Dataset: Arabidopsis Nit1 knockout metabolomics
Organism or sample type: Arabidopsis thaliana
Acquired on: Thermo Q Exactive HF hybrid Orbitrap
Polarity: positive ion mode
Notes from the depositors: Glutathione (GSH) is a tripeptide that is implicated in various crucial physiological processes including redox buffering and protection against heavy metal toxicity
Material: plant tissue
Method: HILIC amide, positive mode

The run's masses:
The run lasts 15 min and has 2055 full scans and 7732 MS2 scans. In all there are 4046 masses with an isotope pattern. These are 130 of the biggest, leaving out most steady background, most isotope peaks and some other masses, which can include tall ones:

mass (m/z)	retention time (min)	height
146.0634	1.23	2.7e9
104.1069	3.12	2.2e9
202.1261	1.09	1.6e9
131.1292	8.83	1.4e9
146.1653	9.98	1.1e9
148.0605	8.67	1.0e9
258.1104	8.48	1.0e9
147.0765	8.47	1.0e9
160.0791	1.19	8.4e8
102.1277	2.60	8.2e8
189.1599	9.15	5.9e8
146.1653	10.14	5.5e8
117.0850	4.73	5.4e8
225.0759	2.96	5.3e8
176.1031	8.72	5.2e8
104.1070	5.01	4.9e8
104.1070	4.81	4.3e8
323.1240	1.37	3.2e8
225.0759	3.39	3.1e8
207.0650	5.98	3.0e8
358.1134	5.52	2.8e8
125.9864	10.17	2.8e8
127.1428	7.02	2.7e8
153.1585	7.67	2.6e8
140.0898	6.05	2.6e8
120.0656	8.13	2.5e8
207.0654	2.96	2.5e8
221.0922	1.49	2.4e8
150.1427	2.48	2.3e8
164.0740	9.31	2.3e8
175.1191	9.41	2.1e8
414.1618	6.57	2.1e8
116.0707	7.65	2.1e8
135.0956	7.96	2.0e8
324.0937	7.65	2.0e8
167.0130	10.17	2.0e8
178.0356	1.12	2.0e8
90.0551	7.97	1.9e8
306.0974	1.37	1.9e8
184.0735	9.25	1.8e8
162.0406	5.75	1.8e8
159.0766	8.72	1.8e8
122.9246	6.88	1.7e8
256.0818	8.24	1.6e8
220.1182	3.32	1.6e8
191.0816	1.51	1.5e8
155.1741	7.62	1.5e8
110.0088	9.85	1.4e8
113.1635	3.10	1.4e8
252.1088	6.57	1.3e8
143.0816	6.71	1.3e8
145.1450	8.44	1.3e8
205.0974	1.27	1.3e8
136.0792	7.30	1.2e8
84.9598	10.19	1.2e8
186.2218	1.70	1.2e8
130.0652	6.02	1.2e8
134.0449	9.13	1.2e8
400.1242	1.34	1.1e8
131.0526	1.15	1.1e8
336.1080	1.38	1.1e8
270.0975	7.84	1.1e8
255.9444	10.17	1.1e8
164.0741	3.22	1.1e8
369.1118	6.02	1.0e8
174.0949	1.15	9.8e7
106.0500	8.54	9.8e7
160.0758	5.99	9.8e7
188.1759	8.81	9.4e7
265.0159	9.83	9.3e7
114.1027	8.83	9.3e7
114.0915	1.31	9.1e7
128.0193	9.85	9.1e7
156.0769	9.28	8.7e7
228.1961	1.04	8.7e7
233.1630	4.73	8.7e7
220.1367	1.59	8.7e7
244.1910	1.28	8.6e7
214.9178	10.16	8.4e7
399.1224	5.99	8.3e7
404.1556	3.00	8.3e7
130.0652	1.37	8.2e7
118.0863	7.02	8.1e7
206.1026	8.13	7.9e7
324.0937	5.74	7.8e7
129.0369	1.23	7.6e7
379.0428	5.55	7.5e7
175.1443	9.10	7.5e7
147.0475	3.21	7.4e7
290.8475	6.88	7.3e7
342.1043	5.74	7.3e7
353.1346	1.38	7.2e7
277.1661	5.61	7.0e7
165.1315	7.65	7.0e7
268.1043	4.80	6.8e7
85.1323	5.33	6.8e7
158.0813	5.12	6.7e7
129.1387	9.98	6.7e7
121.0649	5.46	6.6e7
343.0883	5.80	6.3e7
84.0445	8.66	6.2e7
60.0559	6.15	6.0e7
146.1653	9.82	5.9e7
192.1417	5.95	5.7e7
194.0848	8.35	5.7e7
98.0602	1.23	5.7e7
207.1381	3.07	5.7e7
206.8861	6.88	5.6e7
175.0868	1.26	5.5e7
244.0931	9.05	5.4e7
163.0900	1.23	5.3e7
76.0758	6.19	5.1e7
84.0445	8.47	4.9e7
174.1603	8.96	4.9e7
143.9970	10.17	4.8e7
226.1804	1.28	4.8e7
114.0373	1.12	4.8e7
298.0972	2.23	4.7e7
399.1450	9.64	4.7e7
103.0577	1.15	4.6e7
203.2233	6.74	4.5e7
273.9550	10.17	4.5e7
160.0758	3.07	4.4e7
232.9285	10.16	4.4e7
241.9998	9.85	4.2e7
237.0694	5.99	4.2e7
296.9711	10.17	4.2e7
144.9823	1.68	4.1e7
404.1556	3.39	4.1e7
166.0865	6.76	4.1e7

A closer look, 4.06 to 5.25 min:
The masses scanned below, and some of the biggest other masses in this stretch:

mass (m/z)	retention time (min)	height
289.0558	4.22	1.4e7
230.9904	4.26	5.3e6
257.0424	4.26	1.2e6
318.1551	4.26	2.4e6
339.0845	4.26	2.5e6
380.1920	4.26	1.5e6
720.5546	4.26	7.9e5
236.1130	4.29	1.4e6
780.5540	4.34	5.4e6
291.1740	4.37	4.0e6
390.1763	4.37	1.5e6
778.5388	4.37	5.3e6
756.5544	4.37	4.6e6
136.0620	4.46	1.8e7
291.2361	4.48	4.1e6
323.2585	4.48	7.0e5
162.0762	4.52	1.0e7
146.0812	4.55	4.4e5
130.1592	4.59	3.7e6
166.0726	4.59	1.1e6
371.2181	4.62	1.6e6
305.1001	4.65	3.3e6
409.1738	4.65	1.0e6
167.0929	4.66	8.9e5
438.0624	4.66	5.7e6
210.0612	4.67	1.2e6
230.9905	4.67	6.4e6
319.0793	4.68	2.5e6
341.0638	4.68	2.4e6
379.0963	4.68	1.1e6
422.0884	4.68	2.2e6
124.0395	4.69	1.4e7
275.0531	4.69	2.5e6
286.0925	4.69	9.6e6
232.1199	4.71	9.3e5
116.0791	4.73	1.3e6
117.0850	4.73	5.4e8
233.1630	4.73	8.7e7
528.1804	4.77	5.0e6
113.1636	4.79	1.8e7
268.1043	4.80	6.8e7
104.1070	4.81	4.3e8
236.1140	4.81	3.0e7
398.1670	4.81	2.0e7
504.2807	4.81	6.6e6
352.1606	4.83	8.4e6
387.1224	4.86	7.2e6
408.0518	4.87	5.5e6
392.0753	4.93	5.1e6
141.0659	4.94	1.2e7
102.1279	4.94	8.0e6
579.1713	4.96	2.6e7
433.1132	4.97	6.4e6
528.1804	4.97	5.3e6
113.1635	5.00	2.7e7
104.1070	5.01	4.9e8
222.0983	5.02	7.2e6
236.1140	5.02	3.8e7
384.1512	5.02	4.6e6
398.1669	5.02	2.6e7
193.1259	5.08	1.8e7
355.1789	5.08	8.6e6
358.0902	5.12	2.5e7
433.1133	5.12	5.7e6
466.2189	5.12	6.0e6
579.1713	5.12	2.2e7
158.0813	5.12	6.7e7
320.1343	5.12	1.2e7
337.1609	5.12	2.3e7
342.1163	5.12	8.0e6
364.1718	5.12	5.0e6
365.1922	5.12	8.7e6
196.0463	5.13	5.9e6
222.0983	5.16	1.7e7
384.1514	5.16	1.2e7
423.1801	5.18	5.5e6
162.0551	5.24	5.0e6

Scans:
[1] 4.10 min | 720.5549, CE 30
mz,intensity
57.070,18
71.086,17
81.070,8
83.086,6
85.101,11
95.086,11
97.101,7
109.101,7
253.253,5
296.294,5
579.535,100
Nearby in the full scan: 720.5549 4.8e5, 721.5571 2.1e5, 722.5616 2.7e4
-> phosphatidylethanolamine; PE 34:0; C39H78NO8P; [M+H]+. Sum composition; the individual chains are not resolved.
Assigned peaks: 57.070 C4H9+ | 71.086 C5H11+ | 81.070 C6H9+ | 83.086 C6H11+ | 85.101 C6H13+ | 95.086 C7H11+ | 97.101 C7H13+ | 109.101 C8H13+ | 253.253 C17H33O+ | 296.294 C19H38NO+ | 579.535 C37H71O4+

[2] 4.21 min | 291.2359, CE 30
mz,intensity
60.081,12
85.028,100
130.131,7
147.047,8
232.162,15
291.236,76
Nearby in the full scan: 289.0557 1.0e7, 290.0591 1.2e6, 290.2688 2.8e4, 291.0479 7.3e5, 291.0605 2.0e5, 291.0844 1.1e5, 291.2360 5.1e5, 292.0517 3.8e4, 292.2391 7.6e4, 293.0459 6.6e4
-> Fragments with one fitting formula: 85.028 C4H5O2+, 60.081 C3H10N+. The spectrum may be mixed.

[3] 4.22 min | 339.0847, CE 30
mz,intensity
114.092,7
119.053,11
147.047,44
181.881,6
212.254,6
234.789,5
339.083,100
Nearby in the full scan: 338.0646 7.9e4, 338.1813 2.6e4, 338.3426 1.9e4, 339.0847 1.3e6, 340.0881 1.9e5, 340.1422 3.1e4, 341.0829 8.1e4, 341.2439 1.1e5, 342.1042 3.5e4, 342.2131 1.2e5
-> Ion formula C14H20KO7+; adduct and structure open. This ion alone may not settle the call.

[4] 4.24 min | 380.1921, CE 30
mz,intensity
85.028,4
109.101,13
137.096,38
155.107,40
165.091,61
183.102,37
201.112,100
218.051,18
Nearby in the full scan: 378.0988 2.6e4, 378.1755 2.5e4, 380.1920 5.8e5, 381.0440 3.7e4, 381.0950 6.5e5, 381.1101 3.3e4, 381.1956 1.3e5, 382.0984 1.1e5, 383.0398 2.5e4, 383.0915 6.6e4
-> Likely formula C16H26O9 ([M+NH4]+, ion C16H30NO9+).
Assigned peaks: 85.028 C4H5O2+ | 109.101 C8H13+ | 137.096 C9H13O+ | 155.107 C9H15O2+ | 165.091 C10H13O2+ | 183.102 C10H15O3+ | 201.112 C10H17O4+ | 218.051 C4H12NO9+

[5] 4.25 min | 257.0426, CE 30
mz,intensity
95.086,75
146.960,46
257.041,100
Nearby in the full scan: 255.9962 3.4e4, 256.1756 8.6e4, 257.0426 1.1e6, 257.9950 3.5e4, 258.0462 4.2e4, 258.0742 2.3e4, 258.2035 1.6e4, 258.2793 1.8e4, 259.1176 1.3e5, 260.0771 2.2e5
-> Ion formula C9H14KO6+; adduct and structure open. This ion alone may not settle the call.
Assigned peaks: 95.086 C7H11+ | 257.041 C9H14KO6+ (precursor)

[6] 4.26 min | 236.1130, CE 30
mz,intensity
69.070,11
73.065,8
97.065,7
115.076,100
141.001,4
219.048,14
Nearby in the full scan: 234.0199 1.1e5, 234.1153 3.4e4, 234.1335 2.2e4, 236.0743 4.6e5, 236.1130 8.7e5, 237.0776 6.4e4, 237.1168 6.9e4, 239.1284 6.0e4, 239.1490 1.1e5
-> Likely formula C9H14O6 ([M+NH4]+, ion C9H18NO6+).
Assigned peaks: 69.070 C5H9+ | 73.065 C4H9O+ | 97.065 C6H9O+ | 115.076 C6H11O2+

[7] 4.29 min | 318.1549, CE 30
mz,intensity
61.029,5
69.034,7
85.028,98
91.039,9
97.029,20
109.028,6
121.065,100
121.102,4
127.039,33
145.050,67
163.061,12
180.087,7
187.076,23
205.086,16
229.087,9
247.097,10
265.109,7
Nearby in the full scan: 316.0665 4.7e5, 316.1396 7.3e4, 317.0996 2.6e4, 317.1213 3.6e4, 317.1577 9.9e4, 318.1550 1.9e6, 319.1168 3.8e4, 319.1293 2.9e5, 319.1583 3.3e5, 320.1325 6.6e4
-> Salidroside, C14H20O7, [M+NH4]+, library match (level 2). SMILES OCC1OC(OCCc2ccc(O)cc2)C(O)C(O)C1O The isomer 2-[4-(2-hydroxyethyl)phenoxy]-6-(hydroxymethyl)oxane-3,4,5-triol (OCCc1ccc(OC2OC(CO)C(O)C(O)C2O)cc1) fits about as well.
Assigned peaks: 61.029 C2H5O2+ | 69.034 C4H5O+ | 85.028 C4H5O2+ | 91.039 C3H7O3+ | 97.029 C5H5O2+ | 109.028 C6H5O2+ | 121.065 C8H9O+ | 127.039 C6H7O3+ | 145.050 C6H9O4+ | 163.061 C6H11O5+ | 187.076 C12H11O2+ | 205.086 C12H13O3+ | 229.087 C14H13O3+ | 247.097 C14H15O4+

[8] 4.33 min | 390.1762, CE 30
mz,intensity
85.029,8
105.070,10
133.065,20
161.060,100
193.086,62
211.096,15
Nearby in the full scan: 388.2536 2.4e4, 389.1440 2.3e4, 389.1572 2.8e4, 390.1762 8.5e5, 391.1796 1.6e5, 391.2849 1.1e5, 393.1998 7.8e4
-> Syringin, C17H24O9, [M+NH4]+, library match (level 2). SMILES COc1cc(C=CCO)cc(OC)c1OC1OC(CO)C(O)C(O)C1O Regioisomers cannot be ruled out by MS2.
Assigned peaks: 85.029 C4H5O2+ | 105.070 C8H9+ | 133.065 C9H9O+ | 161.060 C10H9O2+ | 193.086 C11H13O3+ | 211.096 C11H15O4+

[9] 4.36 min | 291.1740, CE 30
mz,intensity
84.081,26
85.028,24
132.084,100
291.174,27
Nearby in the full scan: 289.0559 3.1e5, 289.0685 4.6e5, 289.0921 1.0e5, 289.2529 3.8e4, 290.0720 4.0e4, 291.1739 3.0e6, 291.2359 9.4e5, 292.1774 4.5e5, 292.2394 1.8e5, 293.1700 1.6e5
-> Likely formula C13H26N2O3S ([M+H]+, ion C13H27N2O3S+).
Assigned peaks: 84.081 C5H10N+ | 85.028 C4H5O2+ | 132.084 C6H14NS+ | 291.174 C13H27N2O3S+ (precursor)

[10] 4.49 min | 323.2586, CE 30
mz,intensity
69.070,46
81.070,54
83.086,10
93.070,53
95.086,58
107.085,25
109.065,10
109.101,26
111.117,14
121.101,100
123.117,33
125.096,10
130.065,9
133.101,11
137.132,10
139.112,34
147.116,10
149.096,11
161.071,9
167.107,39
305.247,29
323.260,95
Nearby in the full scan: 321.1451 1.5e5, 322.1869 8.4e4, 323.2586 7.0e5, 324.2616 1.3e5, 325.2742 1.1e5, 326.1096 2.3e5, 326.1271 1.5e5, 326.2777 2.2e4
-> Ion formula C20H35O3+; adduct and structure open.
Assigned peaks: 69.070 C5H9+ | 81.070 C6H9+ | 83.086 C6H11+ | 93.070 C7H9+ | 95.086 C7H11+ | 107.085 C8H11+ | 109.065 C7H9O+ | 109.101 C8H13+ | 111.117 C8H15+ | 121.101 C9H13+ | 123.117 C9H15+ | 125.096 C8H13O+ | 133.101 C10H13+ | 137.132 C10H17+ | 139.112 C9H15O+ | 147.116 C11H15+ | 149.096 C10H13O+ | 167.107 C10H15O2+ | 323.260 C20H35O3+ (precursor)

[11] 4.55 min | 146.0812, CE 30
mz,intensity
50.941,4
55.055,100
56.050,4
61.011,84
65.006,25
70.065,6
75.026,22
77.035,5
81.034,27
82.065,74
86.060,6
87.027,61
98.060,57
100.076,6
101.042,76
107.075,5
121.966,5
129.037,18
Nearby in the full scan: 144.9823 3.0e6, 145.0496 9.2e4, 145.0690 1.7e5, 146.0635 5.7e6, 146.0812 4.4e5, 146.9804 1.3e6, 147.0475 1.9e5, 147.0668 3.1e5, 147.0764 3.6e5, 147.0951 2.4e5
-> [M+H]+ of C6H11NO3; a weak lead is N-Isobutyrylglycine, CC(C)C(=O)NCC(=O)O or something close to it. The spectrum may be mixed.

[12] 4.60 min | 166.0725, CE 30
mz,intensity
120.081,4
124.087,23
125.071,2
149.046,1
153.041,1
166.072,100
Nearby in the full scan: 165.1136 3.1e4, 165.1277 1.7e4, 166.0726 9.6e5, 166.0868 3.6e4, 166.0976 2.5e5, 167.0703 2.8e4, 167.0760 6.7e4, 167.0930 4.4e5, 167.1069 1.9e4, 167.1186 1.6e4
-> Tentative composition C6H8N5O+.

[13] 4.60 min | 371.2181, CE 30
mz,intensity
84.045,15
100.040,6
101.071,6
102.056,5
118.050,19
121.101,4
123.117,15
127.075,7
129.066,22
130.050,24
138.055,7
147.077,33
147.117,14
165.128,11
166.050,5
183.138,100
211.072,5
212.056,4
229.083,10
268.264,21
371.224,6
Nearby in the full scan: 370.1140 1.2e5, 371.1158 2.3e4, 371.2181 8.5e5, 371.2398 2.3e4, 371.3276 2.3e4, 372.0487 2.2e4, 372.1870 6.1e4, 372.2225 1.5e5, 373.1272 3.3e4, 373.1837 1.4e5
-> Likely formula C18H30N2O6 ([M+H]+, ion C18H31N2O6+).
Assigned peaks: 84.045 C4H6NO+ | 100.040 C4H6NO2+ | 101.071 C4H9N2O+ | 102.056 C4H8NO2+ | 118.050 C4H8NO3+ | 121.101 C9H13+ | 123.117 C9H15+ | 127.075 C7H11O2+ | 129.066 C5H9N2O2+ | 130.050 C5H8NO3+ | 138.055 C7H8NO2+ | 147.077 C5H11N2O3+ | 147.117 C11H15+ | 165.128 C11H17O+ | 166.050 C8H8NO3+ | 183.138 C11H19O2+ | 211.072 C9H11N2O4+ | 212.056 C9H10NO5+ | 229.083 C9H13N2O5+

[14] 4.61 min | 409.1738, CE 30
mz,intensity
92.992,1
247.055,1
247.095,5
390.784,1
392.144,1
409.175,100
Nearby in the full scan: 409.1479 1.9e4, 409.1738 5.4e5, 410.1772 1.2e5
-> Likely formula C18H30N2O6 ([M+K]+, ion C18H30KN2O6+). This ion alone may not settle the call.
Assigned peaks: 247.095 C9H20KO5+ | 409.175 C18H30KN2O6+ (precursor)

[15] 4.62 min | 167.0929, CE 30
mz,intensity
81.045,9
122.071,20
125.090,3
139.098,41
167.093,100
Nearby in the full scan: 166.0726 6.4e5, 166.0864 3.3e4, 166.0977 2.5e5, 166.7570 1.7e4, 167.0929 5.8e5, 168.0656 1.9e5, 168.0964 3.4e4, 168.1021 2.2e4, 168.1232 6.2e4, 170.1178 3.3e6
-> Ion formula C7H11N4O+; adduct and structure open.
Assigned peaks: 81.045 C4H5N2+ (loss of C3H6N2O) | 122.071 C6H8N3+ (loss of CH3NO) | 139.098 C6H11N4+ (loss of CO) | 167.093 C7H11N4O+ (precursor)

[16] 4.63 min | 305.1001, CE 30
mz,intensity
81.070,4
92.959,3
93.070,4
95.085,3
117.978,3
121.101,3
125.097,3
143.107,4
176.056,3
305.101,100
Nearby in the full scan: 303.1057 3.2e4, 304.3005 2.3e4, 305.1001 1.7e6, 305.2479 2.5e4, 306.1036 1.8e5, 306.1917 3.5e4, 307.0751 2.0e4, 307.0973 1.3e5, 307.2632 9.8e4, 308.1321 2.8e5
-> Likely formula C14H18O6 ([M+Na]+, ion C14H18NaO6+). This scan alone may not settle the call.
Assigned peaks: 81.070 C6H9+ | 93.070 C7H9+ | 95.085 C7H11+ | 121.101 C9H13+ | 125.097 C8H13O+ | 143.107 C8H15O2+ | 305.101 C14H18NaO6+ (precursor)

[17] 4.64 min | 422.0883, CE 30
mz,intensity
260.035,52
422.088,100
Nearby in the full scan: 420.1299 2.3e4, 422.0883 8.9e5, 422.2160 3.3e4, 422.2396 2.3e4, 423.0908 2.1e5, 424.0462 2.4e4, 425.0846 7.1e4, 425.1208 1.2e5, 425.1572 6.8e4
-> Tentative composition C17H21NNaO8S+.
Assigned peaks: 260.035 C11H11NNaO3S+ | 422.088 C17H21NNaO8S+ (precursor)

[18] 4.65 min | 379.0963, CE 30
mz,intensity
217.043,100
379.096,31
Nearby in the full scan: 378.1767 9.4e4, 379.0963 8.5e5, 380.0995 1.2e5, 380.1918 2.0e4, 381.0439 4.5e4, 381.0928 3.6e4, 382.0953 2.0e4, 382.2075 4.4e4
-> Tentative composition C17H19N2O6S+.
Assigned peaks: 217.043 C11H9N2OS+ | 379.096 C17H19N2O6S+ (precursor)
Chance of each structure for C17H18N2O6S [M+H]+: 0.20 Hydroxycamalexin-O-hexoside, OCC1OC(Oc2ccc3[nH]cc(-c4nccs4)c3c2)C(O)C(O)C1O | 0.05 Cc1cc(-c2ccco2)c(C#N)c(=S)n1C1OC(CO)C(O)C(O)C1O | 0.75 something else

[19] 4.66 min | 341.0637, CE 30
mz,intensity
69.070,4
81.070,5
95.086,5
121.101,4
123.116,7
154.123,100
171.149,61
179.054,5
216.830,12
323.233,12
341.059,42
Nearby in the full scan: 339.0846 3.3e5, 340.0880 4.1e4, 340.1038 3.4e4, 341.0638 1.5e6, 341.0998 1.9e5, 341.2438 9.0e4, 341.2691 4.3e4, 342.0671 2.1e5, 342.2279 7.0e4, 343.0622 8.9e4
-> Ion formula C13H18KO8+; adduct and structure open. This ion alone may not settle the call. Much of the strong signal is not assigned to this ion.

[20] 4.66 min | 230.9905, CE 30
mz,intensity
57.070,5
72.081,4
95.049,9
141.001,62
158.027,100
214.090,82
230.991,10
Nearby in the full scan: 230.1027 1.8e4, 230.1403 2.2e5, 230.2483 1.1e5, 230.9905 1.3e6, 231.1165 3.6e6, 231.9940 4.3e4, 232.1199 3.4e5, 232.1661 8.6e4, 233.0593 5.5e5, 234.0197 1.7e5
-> Not annotated. The spectrum may be mixed.

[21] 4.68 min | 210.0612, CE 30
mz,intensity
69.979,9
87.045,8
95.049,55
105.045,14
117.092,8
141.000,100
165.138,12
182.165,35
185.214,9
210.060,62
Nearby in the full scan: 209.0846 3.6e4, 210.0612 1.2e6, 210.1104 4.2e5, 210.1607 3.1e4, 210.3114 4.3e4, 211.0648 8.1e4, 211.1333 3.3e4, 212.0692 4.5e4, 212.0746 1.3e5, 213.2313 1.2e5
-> No confident match or formula.

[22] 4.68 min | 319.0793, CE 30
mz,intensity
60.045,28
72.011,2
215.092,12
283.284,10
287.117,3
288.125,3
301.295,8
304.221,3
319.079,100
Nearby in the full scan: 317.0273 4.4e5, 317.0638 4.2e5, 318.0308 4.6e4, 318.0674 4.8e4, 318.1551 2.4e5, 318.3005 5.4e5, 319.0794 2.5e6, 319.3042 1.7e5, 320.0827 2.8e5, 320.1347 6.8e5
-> Ion formula C11H20KO8+; adduct and structure open. This ion alone may not settle the call.

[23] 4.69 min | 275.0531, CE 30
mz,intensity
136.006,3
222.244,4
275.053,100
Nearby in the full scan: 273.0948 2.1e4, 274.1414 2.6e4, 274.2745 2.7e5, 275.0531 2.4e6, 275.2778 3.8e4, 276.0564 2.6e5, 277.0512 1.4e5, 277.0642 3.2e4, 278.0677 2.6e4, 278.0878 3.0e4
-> Ion formula C9H16KO7+; adduct and structure open. This ion alone may not settle the call.

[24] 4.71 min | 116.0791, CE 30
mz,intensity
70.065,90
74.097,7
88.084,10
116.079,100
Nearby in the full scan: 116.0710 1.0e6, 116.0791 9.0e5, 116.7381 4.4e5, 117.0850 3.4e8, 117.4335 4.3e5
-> Not annotated. The spectrum may be mixed.

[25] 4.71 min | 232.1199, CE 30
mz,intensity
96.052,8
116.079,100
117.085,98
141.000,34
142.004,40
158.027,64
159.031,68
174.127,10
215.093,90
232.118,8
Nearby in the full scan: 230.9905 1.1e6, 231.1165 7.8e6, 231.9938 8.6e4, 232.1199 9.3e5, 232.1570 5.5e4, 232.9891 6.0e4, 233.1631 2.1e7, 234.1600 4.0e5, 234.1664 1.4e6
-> Losses from the precursor: NH3 to 215.093. Fragments with one fitting formula: 174.127 C12H16N+.

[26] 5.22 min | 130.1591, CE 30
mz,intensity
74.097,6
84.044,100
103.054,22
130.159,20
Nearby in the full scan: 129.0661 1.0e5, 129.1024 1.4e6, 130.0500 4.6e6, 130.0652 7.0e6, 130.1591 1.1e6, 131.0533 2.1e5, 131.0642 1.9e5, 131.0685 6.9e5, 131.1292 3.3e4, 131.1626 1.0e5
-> Ion formula C8H20N+; adduct and structure open. The spectrum may be mixed.

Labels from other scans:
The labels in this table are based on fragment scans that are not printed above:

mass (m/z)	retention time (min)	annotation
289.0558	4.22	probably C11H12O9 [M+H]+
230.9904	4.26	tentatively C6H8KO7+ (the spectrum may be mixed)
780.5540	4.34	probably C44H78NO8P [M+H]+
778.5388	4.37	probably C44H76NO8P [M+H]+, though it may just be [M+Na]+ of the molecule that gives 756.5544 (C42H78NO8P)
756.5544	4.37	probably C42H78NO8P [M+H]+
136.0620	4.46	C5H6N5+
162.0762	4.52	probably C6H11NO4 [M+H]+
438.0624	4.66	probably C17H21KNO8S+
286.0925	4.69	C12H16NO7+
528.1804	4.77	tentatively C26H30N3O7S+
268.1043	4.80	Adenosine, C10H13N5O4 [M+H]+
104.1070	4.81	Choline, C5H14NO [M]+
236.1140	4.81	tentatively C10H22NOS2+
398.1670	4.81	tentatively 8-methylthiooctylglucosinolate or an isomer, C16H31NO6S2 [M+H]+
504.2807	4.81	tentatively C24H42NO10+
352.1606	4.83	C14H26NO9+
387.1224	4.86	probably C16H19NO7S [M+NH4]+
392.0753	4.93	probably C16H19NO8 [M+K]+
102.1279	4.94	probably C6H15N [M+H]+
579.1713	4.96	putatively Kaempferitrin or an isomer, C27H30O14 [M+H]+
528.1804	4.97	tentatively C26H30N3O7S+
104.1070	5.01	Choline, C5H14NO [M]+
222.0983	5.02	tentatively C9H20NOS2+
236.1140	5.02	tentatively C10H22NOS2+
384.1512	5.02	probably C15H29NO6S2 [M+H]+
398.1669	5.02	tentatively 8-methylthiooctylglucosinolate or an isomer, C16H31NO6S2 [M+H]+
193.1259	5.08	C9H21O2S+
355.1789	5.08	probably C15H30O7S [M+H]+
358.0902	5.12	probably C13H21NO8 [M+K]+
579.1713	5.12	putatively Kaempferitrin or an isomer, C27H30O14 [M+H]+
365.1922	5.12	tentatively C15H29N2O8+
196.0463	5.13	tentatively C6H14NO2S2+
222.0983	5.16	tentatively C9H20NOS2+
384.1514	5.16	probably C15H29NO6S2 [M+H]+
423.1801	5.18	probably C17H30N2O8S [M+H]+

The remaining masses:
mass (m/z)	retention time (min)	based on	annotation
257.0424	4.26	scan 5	probably C9H14KO6+
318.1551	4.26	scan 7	putatively Salidroside or an isomer, C14H20O7 [M+NH4]+
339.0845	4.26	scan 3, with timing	probably [M+K]+ of the molecule that gives 318.1551 (putatively Salidroside or an isomer)
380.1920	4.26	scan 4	probably C16H26O9 [M+NH4]+
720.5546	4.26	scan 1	PE 34:0, C39H78NO8P [M+H]+
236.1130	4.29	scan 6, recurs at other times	probably C9H14O6 [M+NH4]+ (perhaps background, or a peak's tail)
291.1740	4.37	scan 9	probably C13H26N2O3S [M+H]+
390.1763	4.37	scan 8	putatively Syringin or an isomer, C17H24O9 [M+NH4]+
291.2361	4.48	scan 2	no label
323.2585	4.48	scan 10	C20H35O3+
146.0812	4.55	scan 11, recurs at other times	tentatively N-Isobutyrylglycine or an isomer, C6H11NO3 [M+H]+ (the spectrum may be mixed) (perhaps background, or a peak's tail)
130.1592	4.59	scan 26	probably C8H20N+ (the spectrum may be mixed)
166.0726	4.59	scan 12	tentatively C6H8N5O+
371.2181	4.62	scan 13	probably C18H30N2O6 [M+H]+
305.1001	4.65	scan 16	probably C14H18O6 [M+Na]+
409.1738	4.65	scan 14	probably C18H30N2O6 [M+K]+
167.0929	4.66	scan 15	C7H11N4O+
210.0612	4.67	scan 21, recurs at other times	no label (perhaps background, or a peak's tail)
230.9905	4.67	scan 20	no label
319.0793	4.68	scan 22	probably C11H20KO8+
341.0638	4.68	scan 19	probably C13H18KO8+ (the spectrum may be mixed)
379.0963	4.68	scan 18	tentatively C17H19N2O6S+
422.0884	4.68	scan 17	tentatively C17H21NNaO8S+
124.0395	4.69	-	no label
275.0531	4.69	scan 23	probably C9H16KO7+
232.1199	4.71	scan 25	no label
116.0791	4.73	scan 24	no label
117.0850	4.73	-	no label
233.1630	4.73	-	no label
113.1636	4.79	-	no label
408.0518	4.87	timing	probably [M+K]+ of the molecule that gives 387.1224 (C16H19NO7S)
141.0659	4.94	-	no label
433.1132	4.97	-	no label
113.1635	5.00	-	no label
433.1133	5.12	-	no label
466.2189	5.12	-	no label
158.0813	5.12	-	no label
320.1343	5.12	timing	probably [M+H]+ of the molecule that gives 358.0902 (C13H21NO8)
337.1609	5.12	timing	probably [M+NH4]+ of the molecule that gives 358.0902 (C13H21NO8)
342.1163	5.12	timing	probably [M+Na]+ of the molecule that gives 358.0902 (C13H21NO8)
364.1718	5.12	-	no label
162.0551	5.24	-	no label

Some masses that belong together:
- At 4.26 min, 2 masses probably come from one molecule, putatively Salidroside or an isomer (C14H20O7): 318.1551 [M+NH4]+ and 339.0845 [M+K]+.
- At 4.86 min, 2 masses probably come from one molecule, C16H19NO7S: 387.1224 [M+NH4]+ and 408.0518 [M+K]+.
- At 5.12 min, 4 masses probably come from one molecule, C13H21NO8: 358.0902 [M+K]+, 320.1343 [M+H]+, 342.1163 [M+Na]+ and 337.1609 [M+NH4]+.